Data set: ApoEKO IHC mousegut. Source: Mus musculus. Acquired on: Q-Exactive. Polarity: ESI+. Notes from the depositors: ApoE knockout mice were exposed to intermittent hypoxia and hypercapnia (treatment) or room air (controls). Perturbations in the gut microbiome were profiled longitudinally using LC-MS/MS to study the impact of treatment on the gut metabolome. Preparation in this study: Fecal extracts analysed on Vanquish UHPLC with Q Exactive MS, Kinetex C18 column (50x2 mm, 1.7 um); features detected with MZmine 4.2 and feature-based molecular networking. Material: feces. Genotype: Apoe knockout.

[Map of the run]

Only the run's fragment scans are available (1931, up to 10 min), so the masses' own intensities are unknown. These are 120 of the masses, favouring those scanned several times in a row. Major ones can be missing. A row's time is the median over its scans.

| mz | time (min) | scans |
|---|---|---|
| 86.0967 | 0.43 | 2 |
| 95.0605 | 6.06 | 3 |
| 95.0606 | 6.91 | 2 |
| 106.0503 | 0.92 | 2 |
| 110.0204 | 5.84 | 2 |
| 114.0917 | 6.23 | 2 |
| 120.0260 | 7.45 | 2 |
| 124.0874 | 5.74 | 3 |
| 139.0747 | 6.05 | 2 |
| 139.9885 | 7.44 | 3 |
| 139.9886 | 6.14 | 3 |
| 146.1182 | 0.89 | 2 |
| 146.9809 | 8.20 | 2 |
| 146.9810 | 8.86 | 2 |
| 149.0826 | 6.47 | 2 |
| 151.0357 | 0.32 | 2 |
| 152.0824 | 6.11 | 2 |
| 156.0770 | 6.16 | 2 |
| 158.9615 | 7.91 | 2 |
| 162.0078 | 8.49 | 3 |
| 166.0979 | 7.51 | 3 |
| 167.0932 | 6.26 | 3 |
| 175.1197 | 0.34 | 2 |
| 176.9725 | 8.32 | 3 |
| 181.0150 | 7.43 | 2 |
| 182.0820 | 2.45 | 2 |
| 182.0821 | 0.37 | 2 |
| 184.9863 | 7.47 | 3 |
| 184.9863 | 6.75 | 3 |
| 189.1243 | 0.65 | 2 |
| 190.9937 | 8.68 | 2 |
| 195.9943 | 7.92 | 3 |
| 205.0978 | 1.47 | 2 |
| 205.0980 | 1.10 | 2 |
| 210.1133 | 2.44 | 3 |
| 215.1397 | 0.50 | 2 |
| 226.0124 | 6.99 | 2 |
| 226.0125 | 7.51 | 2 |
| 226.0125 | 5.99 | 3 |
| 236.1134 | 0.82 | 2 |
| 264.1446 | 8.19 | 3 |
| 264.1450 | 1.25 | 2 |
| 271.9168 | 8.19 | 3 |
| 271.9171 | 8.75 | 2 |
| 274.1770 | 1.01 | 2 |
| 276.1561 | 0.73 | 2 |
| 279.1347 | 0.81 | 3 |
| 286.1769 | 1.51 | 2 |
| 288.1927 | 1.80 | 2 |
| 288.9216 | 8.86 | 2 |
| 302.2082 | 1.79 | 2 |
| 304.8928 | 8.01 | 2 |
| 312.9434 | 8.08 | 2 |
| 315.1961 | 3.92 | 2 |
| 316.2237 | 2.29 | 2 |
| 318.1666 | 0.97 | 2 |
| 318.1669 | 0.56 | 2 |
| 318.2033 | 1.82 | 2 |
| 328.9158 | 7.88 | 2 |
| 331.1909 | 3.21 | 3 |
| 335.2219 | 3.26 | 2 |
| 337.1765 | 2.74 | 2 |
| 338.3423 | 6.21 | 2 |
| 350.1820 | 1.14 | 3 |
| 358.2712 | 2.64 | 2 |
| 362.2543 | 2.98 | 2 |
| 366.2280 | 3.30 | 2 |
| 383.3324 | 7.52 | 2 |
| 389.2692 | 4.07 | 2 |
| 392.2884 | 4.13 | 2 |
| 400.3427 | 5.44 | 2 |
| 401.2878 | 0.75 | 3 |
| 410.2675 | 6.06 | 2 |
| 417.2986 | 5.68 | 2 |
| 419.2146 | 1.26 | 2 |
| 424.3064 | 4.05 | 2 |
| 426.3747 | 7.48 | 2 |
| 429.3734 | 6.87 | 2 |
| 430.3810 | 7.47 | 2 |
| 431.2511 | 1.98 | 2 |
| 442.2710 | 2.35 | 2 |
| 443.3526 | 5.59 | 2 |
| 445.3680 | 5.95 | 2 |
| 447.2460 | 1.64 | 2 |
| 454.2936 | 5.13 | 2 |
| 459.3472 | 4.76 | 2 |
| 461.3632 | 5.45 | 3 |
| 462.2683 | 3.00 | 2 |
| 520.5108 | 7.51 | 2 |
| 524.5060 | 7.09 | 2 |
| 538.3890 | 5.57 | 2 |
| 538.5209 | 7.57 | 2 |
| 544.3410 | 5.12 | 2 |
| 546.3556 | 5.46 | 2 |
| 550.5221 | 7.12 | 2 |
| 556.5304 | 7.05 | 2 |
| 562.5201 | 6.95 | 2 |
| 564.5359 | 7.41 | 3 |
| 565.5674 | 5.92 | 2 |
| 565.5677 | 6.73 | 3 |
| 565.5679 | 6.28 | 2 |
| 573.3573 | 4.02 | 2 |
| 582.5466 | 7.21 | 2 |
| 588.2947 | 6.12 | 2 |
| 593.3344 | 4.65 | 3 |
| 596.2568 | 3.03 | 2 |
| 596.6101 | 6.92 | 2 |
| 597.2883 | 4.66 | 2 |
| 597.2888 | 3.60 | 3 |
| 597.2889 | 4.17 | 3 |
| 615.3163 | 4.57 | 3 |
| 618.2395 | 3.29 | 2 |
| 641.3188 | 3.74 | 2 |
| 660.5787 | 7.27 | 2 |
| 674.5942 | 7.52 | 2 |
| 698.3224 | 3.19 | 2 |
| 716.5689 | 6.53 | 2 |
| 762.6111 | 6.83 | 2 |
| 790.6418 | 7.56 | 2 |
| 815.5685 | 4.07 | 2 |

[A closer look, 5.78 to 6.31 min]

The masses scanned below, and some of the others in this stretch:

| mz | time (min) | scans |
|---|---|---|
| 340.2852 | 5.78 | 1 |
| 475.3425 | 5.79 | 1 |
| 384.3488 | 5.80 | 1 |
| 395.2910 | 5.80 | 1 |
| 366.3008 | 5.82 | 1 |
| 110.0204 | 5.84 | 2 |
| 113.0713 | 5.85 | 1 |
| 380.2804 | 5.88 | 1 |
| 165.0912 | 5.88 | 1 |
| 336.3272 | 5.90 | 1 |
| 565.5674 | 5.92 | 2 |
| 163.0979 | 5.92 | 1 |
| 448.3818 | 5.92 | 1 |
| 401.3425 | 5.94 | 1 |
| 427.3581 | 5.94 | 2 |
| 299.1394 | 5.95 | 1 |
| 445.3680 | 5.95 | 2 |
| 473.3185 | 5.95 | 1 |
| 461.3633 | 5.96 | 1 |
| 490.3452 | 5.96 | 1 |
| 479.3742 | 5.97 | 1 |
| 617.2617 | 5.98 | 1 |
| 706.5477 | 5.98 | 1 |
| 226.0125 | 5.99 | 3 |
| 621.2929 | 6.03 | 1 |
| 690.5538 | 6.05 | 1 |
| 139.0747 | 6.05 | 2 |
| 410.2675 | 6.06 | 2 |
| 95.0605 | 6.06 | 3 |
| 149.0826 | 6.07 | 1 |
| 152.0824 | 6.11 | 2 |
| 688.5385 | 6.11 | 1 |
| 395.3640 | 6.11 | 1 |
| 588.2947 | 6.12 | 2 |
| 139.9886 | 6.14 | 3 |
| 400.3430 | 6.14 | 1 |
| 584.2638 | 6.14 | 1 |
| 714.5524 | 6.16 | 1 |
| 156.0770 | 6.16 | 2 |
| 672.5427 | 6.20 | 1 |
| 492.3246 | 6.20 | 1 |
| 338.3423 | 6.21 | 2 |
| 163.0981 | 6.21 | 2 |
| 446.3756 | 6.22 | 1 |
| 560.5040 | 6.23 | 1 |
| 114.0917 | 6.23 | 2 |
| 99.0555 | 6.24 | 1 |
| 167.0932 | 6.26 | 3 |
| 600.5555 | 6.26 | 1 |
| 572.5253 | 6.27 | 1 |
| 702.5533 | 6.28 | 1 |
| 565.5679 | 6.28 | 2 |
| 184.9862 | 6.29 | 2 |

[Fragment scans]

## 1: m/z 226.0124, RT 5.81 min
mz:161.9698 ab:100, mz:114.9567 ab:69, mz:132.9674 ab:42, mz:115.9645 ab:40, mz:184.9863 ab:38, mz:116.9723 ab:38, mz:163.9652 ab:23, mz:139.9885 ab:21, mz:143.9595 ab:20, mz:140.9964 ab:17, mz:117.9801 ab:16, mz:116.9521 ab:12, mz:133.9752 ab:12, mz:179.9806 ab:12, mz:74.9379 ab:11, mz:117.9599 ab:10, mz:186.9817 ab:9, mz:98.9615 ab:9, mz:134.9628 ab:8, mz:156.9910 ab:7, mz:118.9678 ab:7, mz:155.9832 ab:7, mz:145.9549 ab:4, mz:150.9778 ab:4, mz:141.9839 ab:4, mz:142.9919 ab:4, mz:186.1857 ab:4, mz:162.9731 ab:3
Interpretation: Reads as inorganic or metal-containing ion.

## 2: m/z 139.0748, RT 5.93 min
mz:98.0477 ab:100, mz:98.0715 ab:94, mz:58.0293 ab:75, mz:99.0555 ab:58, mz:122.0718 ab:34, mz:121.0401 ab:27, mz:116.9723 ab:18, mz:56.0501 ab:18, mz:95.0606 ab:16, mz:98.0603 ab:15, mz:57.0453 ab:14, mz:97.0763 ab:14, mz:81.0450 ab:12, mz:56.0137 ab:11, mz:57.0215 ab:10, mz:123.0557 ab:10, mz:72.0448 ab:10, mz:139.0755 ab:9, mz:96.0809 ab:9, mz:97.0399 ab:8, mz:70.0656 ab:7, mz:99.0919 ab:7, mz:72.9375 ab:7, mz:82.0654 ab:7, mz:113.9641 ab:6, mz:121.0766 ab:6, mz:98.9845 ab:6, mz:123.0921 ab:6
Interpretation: Low-mass fragments fit 123.0557 C6H7N2O+, 122.0718 C6H8N3+, 99.0555 C4H7N2O+, 98.0715 C4H8N3+, 98.0603 C5H8NO+, 97.0763 C5H9N2+, 97.0399 C4H5N2O+, 95.0606 C5H7N2+, 82.0654 C5H8N+, 81.0450 C4H5N2+, 72.0448 C3H6NO+, 70.0656 C4H8N+. Formula: undetermined. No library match.

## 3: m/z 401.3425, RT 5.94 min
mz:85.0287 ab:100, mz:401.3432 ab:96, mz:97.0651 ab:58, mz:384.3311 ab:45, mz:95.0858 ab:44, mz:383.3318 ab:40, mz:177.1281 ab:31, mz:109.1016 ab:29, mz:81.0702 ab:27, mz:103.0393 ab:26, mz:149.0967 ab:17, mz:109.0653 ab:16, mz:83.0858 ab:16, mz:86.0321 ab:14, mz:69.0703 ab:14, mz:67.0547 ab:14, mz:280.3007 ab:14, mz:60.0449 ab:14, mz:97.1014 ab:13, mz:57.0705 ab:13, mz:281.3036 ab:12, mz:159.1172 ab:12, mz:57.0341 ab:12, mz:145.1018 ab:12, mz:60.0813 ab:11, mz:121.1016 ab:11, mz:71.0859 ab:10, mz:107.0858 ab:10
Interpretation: [M+H]+ of C27H44O2; a weak lead is 7-alpha-hydroxy-4-cholesten-3-one, CC(C)CCCC(C)C1CCC2C3C(O)CC4=CC(=O)CCC4(C)C3CCC12C or something close to it. Class: Steroids and steroid derivatives.
Peak formulas, by exact mass:
57.0341 C3H5O+
57.0705 C4H9+
67.0547 C5H7+
69.0703 C5H9+
71.0859 C5H11+
81.0702 C6H9+
83.0858 C6H11+
85.0287 C4H5O2+
95.0858 C7H11+
97.0651 C6H9O+
97.1014 C7H13+
107.0858 C8H11+
109.0653 C7H9O+
109.1016 C8H13+
121.1016 C9H13+
145.1018 C11H13+
149.0967 C10H13O+
159.1172 C12H15+
177.1281 C12H17O+
383.3318 C27H43O+
401.3432 precursor
Structure candidates for C27H44O2 [M+H]+, most likely first:
7-alpha-hydroxy-4-cholesten-3-one, CC(C)CCCC(C)C1CCC2C3C(O)CC4=CC(=O)CCC4(C)C3CCC12C, p=0.42
CC(C)CCCC(C)C1CCC2C3CCC4(O)C=CC(=O)CC4(C)C3CCC12C, p=0.07
19-Hydroxycholest-4-en-3-one, CC(C)CCCC(C)C1CCC2C3CCC4=CC(=O)CCC4(CO)C3CCC12C, p=0.07
CC(C)CCCC(C)C1CCC2C3CC(=O)C4=CC(O)CCC4(C)C3CCC12C (in silico), p=0.03
not listed, p=0.41

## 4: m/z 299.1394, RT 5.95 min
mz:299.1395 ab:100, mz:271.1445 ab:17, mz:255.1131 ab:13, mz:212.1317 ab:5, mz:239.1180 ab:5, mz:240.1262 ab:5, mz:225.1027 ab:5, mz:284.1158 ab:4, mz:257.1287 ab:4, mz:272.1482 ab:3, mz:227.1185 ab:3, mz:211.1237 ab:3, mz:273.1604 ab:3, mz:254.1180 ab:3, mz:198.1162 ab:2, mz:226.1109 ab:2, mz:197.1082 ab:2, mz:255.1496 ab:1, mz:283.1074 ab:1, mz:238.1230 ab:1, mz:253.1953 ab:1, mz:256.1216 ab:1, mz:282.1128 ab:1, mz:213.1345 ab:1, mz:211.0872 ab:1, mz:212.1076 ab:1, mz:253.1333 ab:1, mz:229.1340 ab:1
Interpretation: Best ion formula, uncertain: C17H19N2O3+.
Peak formulas, by exact mass:
197.1082 C13H13N2+
198.1162 C13H14N2+•
211.0872 C13H11N2O+
211.1237 C14H15N2+
212.1076 C14H14NO+
212.1317 C14H16N2+•
225.1027 C14H13N2O+
226.1109 C14H14N2O+•
227.1185 C14H15N2O+
229.1340 C14H17N2O+
238.1230 C16H16NO+
239.1180 C15H15N2O+
240.1262 C15H16N2O+•
253.1333 C16H17N2O+
254.1180 C16H16NO2+
255.1131 C15H15N2O2+
255.1496 C16H19N2O+
257.1287 C15H17N2O2+
271.1445 C16H19N2O2+
282.1128 C17H16NO3+
283.1074 C16H15N2O3+
284.1158 C16H16N2O3+•
299.1395 precursor

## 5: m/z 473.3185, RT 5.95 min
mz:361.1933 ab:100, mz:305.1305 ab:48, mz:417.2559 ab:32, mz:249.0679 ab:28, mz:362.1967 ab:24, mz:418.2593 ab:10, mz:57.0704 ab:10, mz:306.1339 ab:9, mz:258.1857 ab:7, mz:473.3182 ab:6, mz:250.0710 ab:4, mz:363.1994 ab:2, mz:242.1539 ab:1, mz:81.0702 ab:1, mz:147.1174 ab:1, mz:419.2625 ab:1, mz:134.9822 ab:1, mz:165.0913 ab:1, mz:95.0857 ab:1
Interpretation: Likely formula C29H45O3P ([M+H]+, ion C29H46O3P+). Class: Benzene and substituted derivatives.
Peak formulas, by exact mass:
57.0704 C4H9+
249.0679 C13H14O3P+
305.1305 C17H22O3P+
361.1933 C21H30O3P+
417.2559 C25H38O3P+
473.3182 precursor
Structure candidates for C29H45O3P [M+H]+, most likely first:
CC(C)(C)c1ccc(OP(C)(=O)Oc2ccc(C(C)(C)C)cc2C(C)(C)C)c(C(C)(C)C)c1, p=0.25
bis(2,4-ditert-butylphenyl) methyl phosphite, COP(Oc1ccc(C(C)(C)C)cc1C(C)(C)C)Oc1ccc(C(C)(C)C)cc1C(C)(C)C, p=0.14
Cc1cc(C(C)(C)C)c(OP(O)Oc2ccc(C(C)(C)C)cc2C(C)(C)C)c(C(C)(C)C)c1, p=0.11
not listed, p=0.50

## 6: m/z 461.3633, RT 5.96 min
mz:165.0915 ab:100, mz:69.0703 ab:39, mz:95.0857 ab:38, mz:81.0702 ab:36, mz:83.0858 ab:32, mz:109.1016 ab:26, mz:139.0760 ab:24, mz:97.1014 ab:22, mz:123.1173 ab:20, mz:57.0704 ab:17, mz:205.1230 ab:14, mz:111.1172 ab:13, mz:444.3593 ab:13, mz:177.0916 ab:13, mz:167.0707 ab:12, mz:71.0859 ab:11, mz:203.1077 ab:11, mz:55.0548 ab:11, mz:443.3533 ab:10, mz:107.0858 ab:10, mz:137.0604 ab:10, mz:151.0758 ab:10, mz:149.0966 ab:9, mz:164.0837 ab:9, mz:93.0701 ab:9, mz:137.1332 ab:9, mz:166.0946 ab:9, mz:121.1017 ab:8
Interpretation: Ion formula C29H49O4+; adduct and structure open. Class: Prenol lipids.
Peak formulas, by exact mass:
55.0548 C4H7+
57.0704 C4H9+
69.0703 C5H9+
71.0859 C5H11+
81.0702 C6H9+
83.0858 C6H11+
93.0701 C7H9+
95.0857 C7H11+
97.1014 C7H13+
107.0858 C8H11+
109.1016 C8H13+
111.1172 C8H15+
121.1017 C9H13+
123.1173 C9H15+
137.0604 C8H9O2+
137.1332 C10H17+
139.0760 C8H11O2+
149.0966 C10H13O+
151.0758 C9H11O2+
165.0915 C10H13O2+
167.0707 C9H11O3+
177.0916 C11H13O2+
203.1077 C13H15O2+
205.1230 C13H17O2+
443.3533 C29H47O3+
444.3593 C29H48O3+•

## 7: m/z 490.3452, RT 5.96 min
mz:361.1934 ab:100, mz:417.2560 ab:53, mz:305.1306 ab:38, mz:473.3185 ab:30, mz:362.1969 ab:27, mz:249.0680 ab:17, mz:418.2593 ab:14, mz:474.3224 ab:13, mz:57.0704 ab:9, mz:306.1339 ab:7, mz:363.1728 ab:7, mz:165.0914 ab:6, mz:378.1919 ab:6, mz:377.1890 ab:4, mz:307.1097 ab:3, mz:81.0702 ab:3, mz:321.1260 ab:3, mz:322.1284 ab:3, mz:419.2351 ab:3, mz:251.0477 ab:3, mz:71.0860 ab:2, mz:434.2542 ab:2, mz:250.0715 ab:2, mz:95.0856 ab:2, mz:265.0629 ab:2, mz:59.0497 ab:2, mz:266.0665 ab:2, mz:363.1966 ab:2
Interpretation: Appears at about the same time as scan 5, and together they fit one molecule, C29H45O3P, as [M+H]+ there and [M+NH4]+ here. That would make the ion C29H49NO3P+.
Peak formulas, by exact mass:
57.0704 C4H9+
249.0680 C13H14O3P+
305.1306 C17H22O3P+
361.1934 C21H30O3P+
417.2560 C25H38O3P+
473.3185 C29H46O3P+
Structure candidates for C29H45O3P [M+NH4]+, most likely first:
bis(2,4-ditert-butylphenyl) methyl phosphite, COP(Oc1ccc(C(C)(C)C)cc1C(C)(C)C)Oc1ccc(C(C)(C)C)cc1C(C)(C)C, p=0.29
CC(C)(C)c1ccc(OP(C)(=O)Oc2ccc(C(C)(C)C)cc2C(C)(C)C)c(C(C)(C)C)c1, p=0.08
not listed, p=0.63

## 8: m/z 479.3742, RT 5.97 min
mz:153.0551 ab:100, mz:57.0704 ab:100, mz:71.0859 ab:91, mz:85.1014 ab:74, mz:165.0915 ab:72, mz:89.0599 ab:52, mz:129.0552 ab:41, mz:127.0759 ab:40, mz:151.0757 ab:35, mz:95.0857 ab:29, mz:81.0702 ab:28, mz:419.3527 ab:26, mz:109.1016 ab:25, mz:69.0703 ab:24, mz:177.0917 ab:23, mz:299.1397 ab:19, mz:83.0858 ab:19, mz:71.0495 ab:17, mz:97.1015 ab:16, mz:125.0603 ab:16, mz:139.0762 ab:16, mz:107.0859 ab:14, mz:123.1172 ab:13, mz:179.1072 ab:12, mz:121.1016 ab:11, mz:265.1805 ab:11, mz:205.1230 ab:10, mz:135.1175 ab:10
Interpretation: Best ion formula, uncertain: C29H51O5+.
Peak formulas, by exact mass:
57.0704 C4H9+
69.0703 C5H9+
71.0495 C4H7O+
71.0859 C5H11+
81.0702 C6H9+
83.0858 C6H11+
85.1014 C6H13+
95.0857 C7H11+
97.1015 C7H13+
107.0859 C8H11+
109.1016 C8H13+
121.1016 C9H13+
123.1172 C9H15+
125.0603 C7H9O2+
127.0759 C7H11O2+
129.0552 C6H9O3+
135.1175 C10H15+
139.0762 C8H11O2+
151.0757 C9H11O2+
153.0551 C8H9O3+
165.0915 C10H13O2+
177.0917 C11H13O2+
179.1072 C11H15O2+
205.1230 C13H17O2+
265.1805 C16H25O3+
419.3527 C27H47O3+

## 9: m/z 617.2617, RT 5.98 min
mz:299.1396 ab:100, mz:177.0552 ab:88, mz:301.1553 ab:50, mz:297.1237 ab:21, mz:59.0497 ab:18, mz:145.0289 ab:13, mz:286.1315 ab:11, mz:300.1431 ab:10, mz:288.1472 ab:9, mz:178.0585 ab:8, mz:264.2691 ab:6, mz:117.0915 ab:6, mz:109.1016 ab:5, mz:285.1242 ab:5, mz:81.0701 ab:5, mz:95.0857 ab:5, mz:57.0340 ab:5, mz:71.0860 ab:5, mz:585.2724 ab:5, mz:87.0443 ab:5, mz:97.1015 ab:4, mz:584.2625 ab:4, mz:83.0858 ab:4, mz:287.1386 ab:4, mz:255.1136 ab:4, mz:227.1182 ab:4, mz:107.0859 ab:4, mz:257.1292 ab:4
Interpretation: Best ion formula, uncertain: C33H37N4O8+. This spectrum alone may not be enough to confirm it.
Peak formulas, by exact mass:
57.0340 C3H5O+
59.0497 C3H7O+
71.0860 C5H11+
81.0701 C6H9+
87.0443 C4H7O2+
95.0857 C7H11+
97.1015 C7H13+
109.1016 C8H13+
117.0915 C6H13O2+
145.0289 C9H5O2+
177.0552 C10H9O3+
285.1242 C16H17N2O3+
286.1315 C16H18N2O3+•
297.1237 C17H17N2O3+
299.1396 C17H19N2O3+
301.1553 C17H21N2O3+

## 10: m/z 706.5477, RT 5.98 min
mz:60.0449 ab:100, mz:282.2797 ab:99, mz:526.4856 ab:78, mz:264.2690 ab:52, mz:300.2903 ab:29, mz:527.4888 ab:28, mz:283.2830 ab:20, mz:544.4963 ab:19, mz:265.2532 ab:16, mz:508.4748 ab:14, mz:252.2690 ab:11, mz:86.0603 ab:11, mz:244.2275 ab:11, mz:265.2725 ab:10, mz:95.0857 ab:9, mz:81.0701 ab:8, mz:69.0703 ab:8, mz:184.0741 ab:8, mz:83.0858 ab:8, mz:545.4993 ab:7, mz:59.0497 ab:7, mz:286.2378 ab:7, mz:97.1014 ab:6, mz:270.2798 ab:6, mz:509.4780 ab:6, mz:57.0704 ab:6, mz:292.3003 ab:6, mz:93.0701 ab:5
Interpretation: Likely formula C38H75NO10 ([M+H]+, ion C38H76NO10+).
Peak formulas, by exact mass:
57.0704 C4H9+
59.0497 C3H7O+
60.0449 C2H6NO+
69.0703 C5H9+
81.0701 C6H9+
83.0858 C6H11+
86.0603 C4H8NO+
93.0701 C7H9+
95.0857 C7H11+
97.1014 C7H13+
244.2275 C14H30NO2+
252.2690 C17H34N+
264.2690 C18H34N+
265.2532 C18H33O+
270.2798 C17H36NO+
282.2797 C18H36NO+
286.2378 C16H32NO3+
292.3003 C20H38N+
300.2903 C18H38NO2+
508.4748 C32H62NO3+
526.4856 C32H64NO4+
544.4963 C32H66NO5+

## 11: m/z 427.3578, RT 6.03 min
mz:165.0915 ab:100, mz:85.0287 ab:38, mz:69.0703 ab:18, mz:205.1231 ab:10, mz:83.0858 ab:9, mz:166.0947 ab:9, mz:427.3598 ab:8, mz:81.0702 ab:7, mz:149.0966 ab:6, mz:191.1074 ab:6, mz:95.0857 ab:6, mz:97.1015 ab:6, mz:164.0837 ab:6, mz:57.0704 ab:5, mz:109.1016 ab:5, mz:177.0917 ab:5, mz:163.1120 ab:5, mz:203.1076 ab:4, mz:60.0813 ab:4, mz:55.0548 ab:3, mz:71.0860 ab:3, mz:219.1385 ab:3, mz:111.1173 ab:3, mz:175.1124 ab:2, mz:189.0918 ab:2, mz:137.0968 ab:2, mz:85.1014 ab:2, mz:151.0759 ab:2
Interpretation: Likely formula C29H46O2 ([M+H]+, ion C29H47O2+). Class: Prenol lipids.
Peak formulas, by exact mass:
57.0704 C4H9+
69.0703 C5H9+
81.0702 C6H9+
83.0858 C6H11+
85.0287 C4H5O2+
95.0857 C7H11+
97.1015 C7H13+
109.1016 C8H13+
149.0966 C10H13O+
163.1120 C11H15O+
165.0915 C10H13O2+
177.0917 C11H13O2+
191.1074 C12H15O2+
205.1231 C13H17O2+
427.3598 precursor
Structure candidates for C29H46O2 [M+H]+, most likely first:
CC(C)=CCCC(C)=CCCC(C)CCCC1(C)CCc2c(C)c(O)c(C)c(C)c2O1, p=0.49
not listed, p=0.51

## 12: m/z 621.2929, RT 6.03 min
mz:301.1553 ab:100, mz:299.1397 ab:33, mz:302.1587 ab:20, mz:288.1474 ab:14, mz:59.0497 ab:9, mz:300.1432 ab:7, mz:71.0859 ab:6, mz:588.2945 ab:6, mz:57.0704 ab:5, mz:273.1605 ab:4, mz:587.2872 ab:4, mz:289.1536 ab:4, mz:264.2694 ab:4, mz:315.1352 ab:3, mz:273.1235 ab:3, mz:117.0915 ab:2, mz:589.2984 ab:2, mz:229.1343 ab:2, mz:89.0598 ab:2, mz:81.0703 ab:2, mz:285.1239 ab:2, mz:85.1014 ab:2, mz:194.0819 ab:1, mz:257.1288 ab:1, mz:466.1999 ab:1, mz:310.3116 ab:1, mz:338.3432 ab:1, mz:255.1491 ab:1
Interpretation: Best ion formula, uncertain: C33H41N4O8+. Class: Tetrapyrroles and derivatives.
Peak formulas, by exact mass:
57.0704 C4H9+
59.0497 C3H7O+
71.0859 C5H11+
273.1605 C16H21N2O2+
288.1474 C16H20N2O3+•
299.1397 C17H19N2O3+
301.1553 C17H21N2O3+

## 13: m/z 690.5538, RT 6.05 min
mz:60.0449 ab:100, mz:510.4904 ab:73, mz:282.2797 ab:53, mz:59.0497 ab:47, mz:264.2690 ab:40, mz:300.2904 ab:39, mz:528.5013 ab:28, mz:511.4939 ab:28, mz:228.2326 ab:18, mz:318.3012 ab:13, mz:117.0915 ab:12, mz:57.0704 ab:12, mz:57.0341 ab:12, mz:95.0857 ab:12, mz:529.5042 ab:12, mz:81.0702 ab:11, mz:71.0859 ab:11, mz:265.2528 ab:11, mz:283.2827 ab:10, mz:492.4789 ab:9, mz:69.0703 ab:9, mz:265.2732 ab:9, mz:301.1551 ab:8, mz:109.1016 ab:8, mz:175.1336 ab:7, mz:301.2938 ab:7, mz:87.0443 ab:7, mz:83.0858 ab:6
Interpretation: Likely formula C38H75NO9 ([M+H]+, ion C38H76NO9+).
Peak formulas, by exact mass:
57.0341 C3H5O+
57.0704 C4H9+
59.0497 C3H7O+
60.0449 C2H6NO+
69.0703 C5H9+
71.0859 C5H11+
81.0702 C6H9+
83.0858 C6H11+
87.0443 C4H7O2+
95.0857 C7H11+
109.1016 C8H13+
117.0915 C6H13O2+
175.1336 C9H19O3+
228.2326 C14H30NO+
264.2690 C18H34N+
265.2528 C18H33O+
282.2797 C18H36NO+
300.2904 C18H38NO2+
318.3012 C18H40NO3+
492.4789 C32H62NO2+
510.4904 C32H64NO3+
528.5013 C32H66NO4+

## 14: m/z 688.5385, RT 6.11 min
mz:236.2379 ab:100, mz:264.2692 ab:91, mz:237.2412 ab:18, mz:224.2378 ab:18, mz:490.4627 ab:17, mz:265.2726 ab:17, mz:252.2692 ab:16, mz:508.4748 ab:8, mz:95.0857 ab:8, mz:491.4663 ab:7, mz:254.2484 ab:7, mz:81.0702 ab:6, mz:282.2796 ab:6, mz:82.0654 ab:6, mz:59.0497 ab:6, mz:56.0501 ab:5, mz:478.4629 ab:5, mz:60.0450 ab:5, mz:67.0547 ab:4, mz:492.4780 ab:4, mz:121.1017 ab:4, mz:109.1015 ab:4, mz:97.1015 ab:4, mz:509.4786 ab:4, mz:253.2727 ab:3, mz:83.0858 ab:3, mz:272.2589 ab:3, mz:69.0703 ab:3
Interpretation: Likely the lipid HexCer 32:1;O3 (C38H73NO9, [M+H]+).
Peak formulas, by exact mass:
56.0501 C3H6N+
59.0497 C3H7O+
60.0450 C2H6NO+
67.0547 C5H7+
81.0702 C6H9+
82.0654 C5H8N+
95.0857 C7H11+
224.2378 C15H30N+
236.2379 C16H30N+
252.2692 C17H34N+
254.2484 C16H32NO+
264.2692 C18H34N+
282.2796 C18H36NO+
478.4629 C31H60NO2+
490.4627 C32H60NO2+
492.4780 C32H62NO2+
508.4748 C32H62NO3+

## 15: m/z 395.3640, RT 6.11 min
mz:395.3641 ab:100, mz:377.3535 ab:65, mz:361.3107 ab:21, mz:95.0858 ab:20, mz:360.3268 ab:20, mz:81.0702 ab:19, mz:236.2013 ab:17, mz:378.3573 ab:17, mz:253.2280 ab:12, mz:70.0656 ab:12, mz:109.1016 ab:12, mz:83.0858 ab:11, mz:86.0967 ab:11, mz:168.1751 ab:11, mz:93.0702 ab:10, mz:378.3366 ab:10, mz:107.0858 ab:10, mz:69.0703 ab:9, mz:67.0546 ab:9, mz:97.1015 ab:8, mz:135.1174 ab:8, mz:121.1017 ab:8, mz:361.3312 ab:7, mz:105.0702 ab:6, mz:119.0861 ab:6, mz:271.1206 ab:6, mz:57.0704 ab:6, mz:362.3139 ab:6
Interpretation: Ion formula C24H47N2O2+; adduct and structure open.
Peak formulas, by exact mass:
57.0704 C4H9+
67.0546 C5H7+
69.0703 C5H9+
70.0656 C4H8N+
81.0702 C6H9+
83.0858 C6H11+
86.0967 C5H12N+
93.0702 C7H9+
95.0858 C7H11+
97.1015 C7H13+
105.0702 C8H9+
107.0858 C8H11+
109.1016 C8H13+
119.0861 C9H11+
121.1017 C9H13+
135.1174 C10H15+
168.1751 C11H22N+
236.2013 C15H26NO+
253.2280 C15H29N2O+
360.3268 C24H42NO+
377.3535 C24H45N2O+
378.3366 C24H44NO2+
395.3641 precursor

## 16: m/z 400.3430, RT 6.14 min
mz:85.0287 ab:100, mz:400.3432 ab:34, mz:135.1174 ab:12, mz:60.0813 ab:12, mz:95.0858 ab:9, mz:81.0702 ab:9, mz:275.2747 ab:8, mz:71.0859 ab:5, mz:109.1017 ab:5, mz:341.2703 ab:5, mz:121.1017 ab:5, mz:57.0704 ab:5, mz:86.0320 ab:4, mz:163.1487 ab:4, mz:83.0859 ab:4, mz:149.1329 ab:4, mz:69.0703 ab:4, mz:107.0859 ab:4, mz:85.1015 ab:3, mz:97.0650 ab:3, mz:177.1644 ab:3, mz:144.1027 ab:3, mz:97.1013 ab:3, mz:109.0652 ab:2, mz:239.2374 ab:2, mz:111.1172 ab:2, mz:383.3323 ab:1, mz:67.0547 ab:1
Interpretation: Level 3: CAR 16:0 | C23H45NO4 | [M+H]+. Branching and the place of the chain on the backbone are not determined.
Peak formulas, by exact mass:
57.0704 C4H9+
60.0813 C3H10N+
71.0859 C5H11+
81.0702 C6H9+
85.0287 C4H5O2+
95.0858 C7H11+
109.1017 C8H13+
121.1017 C9H13+
135.1174 C10H15+
163.1487 C12H19+
275.2747 C20H35+
341.2703 C20H37O4+
400.3432 precursor

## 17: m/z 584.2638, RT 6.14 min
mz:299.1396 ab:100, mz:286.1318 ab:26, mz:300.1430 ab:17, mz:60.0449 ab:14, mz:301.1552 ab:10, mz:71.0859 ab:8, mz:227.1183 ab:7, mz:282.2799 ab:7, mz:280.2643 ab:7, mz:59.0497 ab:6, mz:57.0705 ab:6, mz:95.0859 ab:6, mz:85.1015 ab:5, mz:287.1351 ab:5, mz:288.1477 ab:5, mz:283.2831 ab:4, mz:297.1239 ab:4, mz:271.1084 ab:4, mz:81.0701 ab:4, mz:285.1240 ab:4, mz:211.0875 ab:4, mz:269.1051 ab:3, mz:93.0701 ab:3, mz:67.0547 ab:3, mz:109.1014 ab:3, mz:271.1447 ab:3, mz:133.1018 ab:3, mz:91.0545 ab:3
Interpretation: Low-mass fragments fit 95.0859 C7H11+, 85.1015 C6H13+, 71.0859 C5H11+, 60.0449 C2H6NO+, 59.0497 C3H7O+, 57.0705 C4H9+. Formula: undetermined. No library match.

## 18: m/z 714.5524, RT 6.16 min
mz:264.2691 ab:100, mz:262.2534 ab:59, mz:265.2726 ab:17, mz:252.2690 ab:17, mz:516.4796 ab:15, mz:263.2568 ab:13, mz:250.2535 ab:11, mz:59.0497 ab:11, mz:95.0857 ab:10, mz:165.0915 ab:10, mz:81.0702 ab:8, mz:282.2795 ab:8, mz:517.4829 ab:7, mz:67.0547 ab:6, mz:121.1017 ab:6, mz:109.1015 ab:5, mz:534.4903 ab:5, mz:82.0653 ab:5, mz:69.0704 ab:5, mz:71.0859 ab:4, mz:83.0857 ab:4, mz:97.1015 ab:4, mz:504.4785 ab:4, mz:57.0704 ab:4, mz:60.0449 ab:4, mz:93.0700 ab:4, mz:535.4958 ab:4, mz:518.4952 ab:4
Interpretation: Likely the lipid HexCer 34:2;O3 (C40H75NO9, [M+H]+).
Peak formulas, by exact mass:
57.0704 C4H9+
59.0497 C3H7O+
67.0547 C5H7+
69.0704 C5H9+
71.0859 C5H11+
81.0702 C6H9+
82.0653 C5H8N+
83.0857 C6H11+
95.0857 C7H11+
97.1015 C7H13+
109.1015 C8H13+
121.1017 C9H13+
165.0915 C10H13O2+
250.2535 C17H32N+
252.2690 C17H34N+
262.2534 C18H32N+
264.2691 C18H34N+
282.2795 C18H36NO+
504.4785 C33H62NO2+
516.4796 C34H62NO2+
534.4903 C34H64NO3+

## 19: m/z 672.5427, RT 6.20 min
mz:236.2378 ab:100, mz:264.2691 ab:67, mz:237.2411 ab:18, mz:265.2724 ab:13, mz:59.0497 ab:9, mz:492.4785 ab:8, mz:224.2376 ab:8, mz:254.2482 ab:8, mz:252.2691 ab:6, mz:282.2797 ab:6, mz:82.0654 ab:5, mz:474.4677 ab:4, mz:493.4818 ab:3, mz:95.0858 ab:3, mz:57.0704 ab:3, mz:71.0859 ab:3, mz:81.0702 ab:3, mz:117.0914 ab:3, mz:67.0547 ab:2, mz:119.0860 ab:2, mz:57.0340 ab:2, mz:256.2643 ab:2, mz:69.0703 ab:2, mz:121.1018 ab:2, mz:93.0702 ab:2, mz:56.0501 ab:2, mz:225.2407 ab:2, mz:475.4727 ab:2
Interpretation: [M+H]+ of HexCer 32:1;O2, C38H73NO8 (rule-based lipid annotation).
Peak formulas, by exact mass:
59.0497 C3H7O+
82.0654 C5H8N+
224.2376 C15H30N+
236.2378 C16H30N+
252.2691 C17H34N+
254.2482 C16H32NO+
264.2691 C18H34N+
282.2797 C18H36NO+
474.4677 C32H60NO+
492.4785 C32H62NO2+

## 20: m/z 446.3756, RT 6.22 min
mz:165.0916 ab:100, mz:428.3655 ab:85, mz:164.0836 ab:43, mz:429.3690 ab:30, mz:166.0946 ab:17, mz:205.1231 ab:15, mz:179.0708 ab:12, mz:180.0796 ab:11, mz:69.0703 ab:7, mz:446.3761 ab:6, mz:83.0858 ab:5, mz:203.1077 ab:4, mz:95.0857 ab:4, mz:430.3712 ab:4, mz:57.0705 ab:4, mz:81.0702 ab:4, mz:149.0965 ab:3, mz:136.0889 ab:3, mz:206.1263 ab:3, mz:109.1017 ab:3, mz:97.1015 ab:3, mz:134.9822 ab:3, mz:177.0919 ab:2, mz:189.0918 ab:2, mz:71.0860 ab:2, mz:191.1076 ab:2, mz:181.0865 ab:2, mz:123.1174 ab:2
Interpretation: Mass differences fit H2O to 428.3655. Low-mass fragments fit 69.0703 C5H9+. Formula candidates: C27H48N3O2+ 0.32; C25H53NO3P+ 0.12. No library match.

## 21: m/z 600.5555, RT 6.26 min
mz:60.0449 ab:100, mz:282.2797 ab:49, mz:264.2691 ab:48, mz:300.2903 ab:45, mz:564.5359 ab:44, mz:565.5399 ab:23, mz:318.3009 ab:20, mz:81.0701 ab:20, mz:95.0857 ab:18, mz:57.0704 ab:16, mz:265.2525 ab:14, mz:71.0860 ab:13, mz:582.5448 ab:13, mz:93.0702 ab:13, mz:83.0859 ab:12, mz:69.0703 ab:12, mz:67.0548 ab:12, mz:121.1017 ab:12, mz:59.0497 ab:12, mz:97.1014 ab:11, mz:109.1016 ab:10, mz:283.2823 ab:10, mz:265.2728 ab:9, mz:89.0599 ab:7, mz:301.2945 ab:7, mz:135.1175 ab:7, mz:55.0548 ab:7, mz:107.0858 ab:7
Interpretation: Ion formula C36H74NO5+; adduct and structure open.
Peak formulas, by exact mass:
55.0548 C4H7+
57.0704 C4H9+
59.0497 C3H7O+
60.0449 C2H6NO+
67.0548 C5H7+
69.0703 C5H9+
71.0860 C5H11+
81.0701 C6H9+
83.0859 C6H11+
93.0702 C7H9+
95.0857 C7H11+
97.1014 C7H13+
107.0858 C8H11+
109.1016 C8H13+
121.1017 C9H13+
135.1175 C10H15+
264.2691 C18H34N+
265.2525 C18H33O+
282.2797 C18H36NO+
300.2903 C18H38NO2+
318.3009 C18H40NO3+
564.5359 C36H70NO3+
582.5448 C36H72NO4+

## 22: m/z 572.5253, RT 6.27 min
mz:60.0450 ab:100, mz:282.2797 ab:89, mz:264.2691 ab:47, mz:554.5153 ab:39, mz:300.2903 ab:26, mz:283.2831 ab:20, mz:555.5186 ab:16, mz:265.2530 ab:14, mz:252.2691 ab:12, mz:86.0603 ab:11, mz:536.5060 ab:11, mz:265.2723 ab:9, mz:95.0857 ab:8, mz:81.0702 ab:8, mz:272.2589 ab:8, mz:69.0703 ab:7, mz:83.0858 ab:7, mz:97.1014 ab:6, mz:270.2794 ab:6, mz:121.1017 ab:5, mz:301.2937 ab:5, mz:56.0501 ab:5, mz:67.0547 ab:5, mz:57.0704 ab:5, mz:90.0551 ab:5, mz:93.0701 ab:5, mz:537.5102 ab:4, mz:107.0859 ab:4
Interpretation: Ion formula C34H70NO5+; adduct and structure open.
Peak formulas, by exact mass:
56.0501 C3H6N+
57.0704 C4H9+
60.0450 C2H6NO+
67.0547 C5H7+
69.0703 C5H9+
81.0702 C6H9+
83.0858 C6H11+
86.0603 C4H8NO+
90.0551 C3H8NO2+
93.0701 C7H9+
95.0857 C7H11+
97.1014 C7H13+
107.0859 C8H11+
121.1017 C9H13+
252.2691 C17H34N+
264.2691 C18H34N+
265.2530 C18H33O+
270.2794 C17H36NO+
272.2589 C16H34NO2+
282.2797 C18H36NO+
300.2903 C18H38NO2+
536.5060 C34H66NO3+
554.5153 C34H68NO4+

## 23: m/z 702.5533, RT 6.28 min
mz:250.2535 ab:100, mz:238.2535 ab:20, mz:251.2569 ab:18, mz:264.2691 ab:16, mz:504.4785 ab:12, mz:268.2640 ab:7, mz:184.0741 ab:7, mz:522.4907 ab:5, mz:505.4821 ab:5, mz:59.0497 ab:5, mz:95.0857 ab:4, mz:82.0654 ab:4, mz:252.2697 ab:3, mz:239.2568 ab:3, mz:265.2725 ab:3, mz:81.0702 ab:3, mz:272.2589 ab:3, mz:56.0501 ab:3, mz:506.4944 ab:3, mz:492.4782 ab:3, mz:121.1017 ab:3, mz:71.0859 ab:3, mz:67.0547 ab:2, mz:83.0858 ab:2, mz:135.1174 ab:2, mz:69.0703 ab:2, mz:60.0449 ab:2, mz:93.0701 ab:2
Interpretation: Lipid HexCer 33:1;O3 (C39H75NO9, [M+H]+); chains and positions are not fixed.
Peak formulas, by exact mass:
59.0497 C3H7O+
238.2535 C16H32N+
250.2535 C17H32N+
264.2691 C18H34N+
268.2640 C17H34NO+
504.4785 C33H62NO2+
522.4907 C33H64NO3+

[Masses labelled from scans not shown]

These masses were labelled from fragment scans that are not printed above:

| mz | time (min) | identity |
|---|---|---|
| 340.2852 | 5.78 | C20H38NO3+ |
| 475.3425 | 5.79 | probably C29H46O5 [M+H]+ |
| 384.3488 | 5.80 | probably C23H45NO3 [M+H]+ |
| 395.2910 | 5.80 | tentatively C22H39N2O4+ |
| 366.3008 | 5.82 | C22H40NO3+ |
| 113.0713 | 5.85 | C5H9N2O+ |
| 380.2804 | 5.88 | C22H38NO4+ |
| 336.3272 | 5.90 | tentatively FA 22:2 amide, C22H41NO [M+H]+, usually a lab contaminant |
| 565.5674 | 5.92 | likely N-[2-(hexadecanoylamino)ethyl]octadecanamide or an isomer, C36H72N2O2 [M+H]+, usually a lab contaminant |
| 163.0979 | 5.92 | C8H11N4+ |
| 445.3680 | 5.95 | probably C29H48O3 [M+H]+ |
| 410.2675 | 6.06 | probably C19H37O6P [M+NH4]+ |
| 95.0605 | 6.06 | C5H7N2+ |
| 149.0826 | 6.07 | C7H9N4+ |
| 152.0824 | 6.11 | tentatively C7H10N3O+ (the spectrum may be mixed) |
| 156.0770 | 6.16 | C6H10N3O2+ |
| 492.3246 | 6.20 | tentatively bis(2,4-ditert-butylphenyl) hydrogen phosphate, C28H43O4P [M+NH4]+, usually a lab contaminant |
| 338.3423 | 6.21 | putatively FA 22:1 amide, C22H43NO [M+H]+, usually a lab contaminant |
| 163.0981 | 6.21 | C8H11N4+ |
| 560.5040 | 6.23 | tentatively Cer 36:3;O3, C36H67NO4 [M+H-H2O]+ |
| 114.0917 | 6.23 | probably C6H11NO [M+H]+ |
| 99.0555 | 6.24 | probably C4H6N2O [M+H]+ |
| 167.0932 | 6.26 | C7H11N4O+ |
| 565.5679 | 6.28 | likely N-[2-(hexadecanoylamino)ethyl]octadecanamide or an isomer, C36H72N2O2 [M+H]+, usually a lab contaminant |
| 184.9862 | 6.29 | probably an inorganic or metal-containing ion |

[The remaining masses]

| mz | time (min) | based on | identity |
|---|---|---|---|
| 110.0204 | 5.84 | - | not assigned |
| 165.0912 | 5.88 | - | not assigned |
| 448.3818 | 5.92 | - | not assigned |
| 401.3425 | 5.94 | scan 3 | tentatively 7-alpha-hydroxy-4-cholesten-3-one or an isomer, C27H44O2 [M+H]+ |
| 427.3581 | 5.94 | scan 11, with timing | probably [M+H-H2O]+ of the molecule that gives 445.3680 (C29H48O3) |
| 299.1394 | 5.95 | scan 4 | tentatively C17H19N2O3+ |
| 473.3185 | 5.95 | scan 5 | probably C29H45O3P [M+H]+ |
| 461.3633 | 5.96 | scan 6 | C29H49O4+ |
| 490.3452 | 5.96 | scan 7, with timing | probably [M+NH4]+ of the molecule that gives 473.3185 (C29H45O3P) |
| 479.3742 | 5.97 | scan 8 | tentatively C29H51O5+ |
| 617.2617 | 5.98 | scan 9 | tentatively C33H37N4O8+ |
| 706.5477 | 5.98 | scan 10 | probably C38H75NO10 [M+H]+ |
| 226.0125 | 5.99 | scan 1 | probably an inorganic or metal-containing ion |
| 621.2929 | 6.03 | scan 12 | tentatively C33H41N4O8+ |
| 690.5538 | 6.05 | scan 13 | probably C38H75NO9 [M+H]+ |
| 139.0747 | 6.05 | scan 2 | not assigned |
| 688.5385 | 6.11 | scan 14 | likely HexCer 32:1;O3, C38H73NO9 [M+H]+ |
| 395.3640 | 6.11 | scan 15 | C24H47N2O2+ |
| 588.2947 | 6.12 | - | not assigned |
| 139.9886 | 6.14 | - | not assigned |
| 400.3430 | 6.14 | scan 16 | CAR 16:0, C23H45NO4 [M+H]+ |
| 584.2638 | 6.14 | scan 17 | not assigned |
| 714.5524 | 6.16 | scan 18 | likely HexCer 34:2;O3, C40H75NO9 [M+H]+ |
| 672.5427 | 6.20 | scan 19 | HexCer 32:1;O2, C38H73NO8 [M+H]+ |
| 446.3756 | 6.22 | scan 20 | not assigned |
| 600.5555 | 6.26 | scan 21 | C36H74NO5+ |
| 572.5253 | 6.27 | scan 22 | C34H70NO5+ |
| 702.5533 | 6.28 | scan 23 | HexCer 33:1;O3, C39H75NO9 [M+H]+ |

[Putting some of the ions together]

- At 5.95 min, 2 masses probably come from one molecule, C29H48O3: 445.3680 [M+H]+ and 427.3581 [M+H-H2O]+.
- At 5.95 min, 2 masses probably come from one molecule, C29H45O3P: 473.3185 [M+H]+ and 490.3452 [M+NH4]+.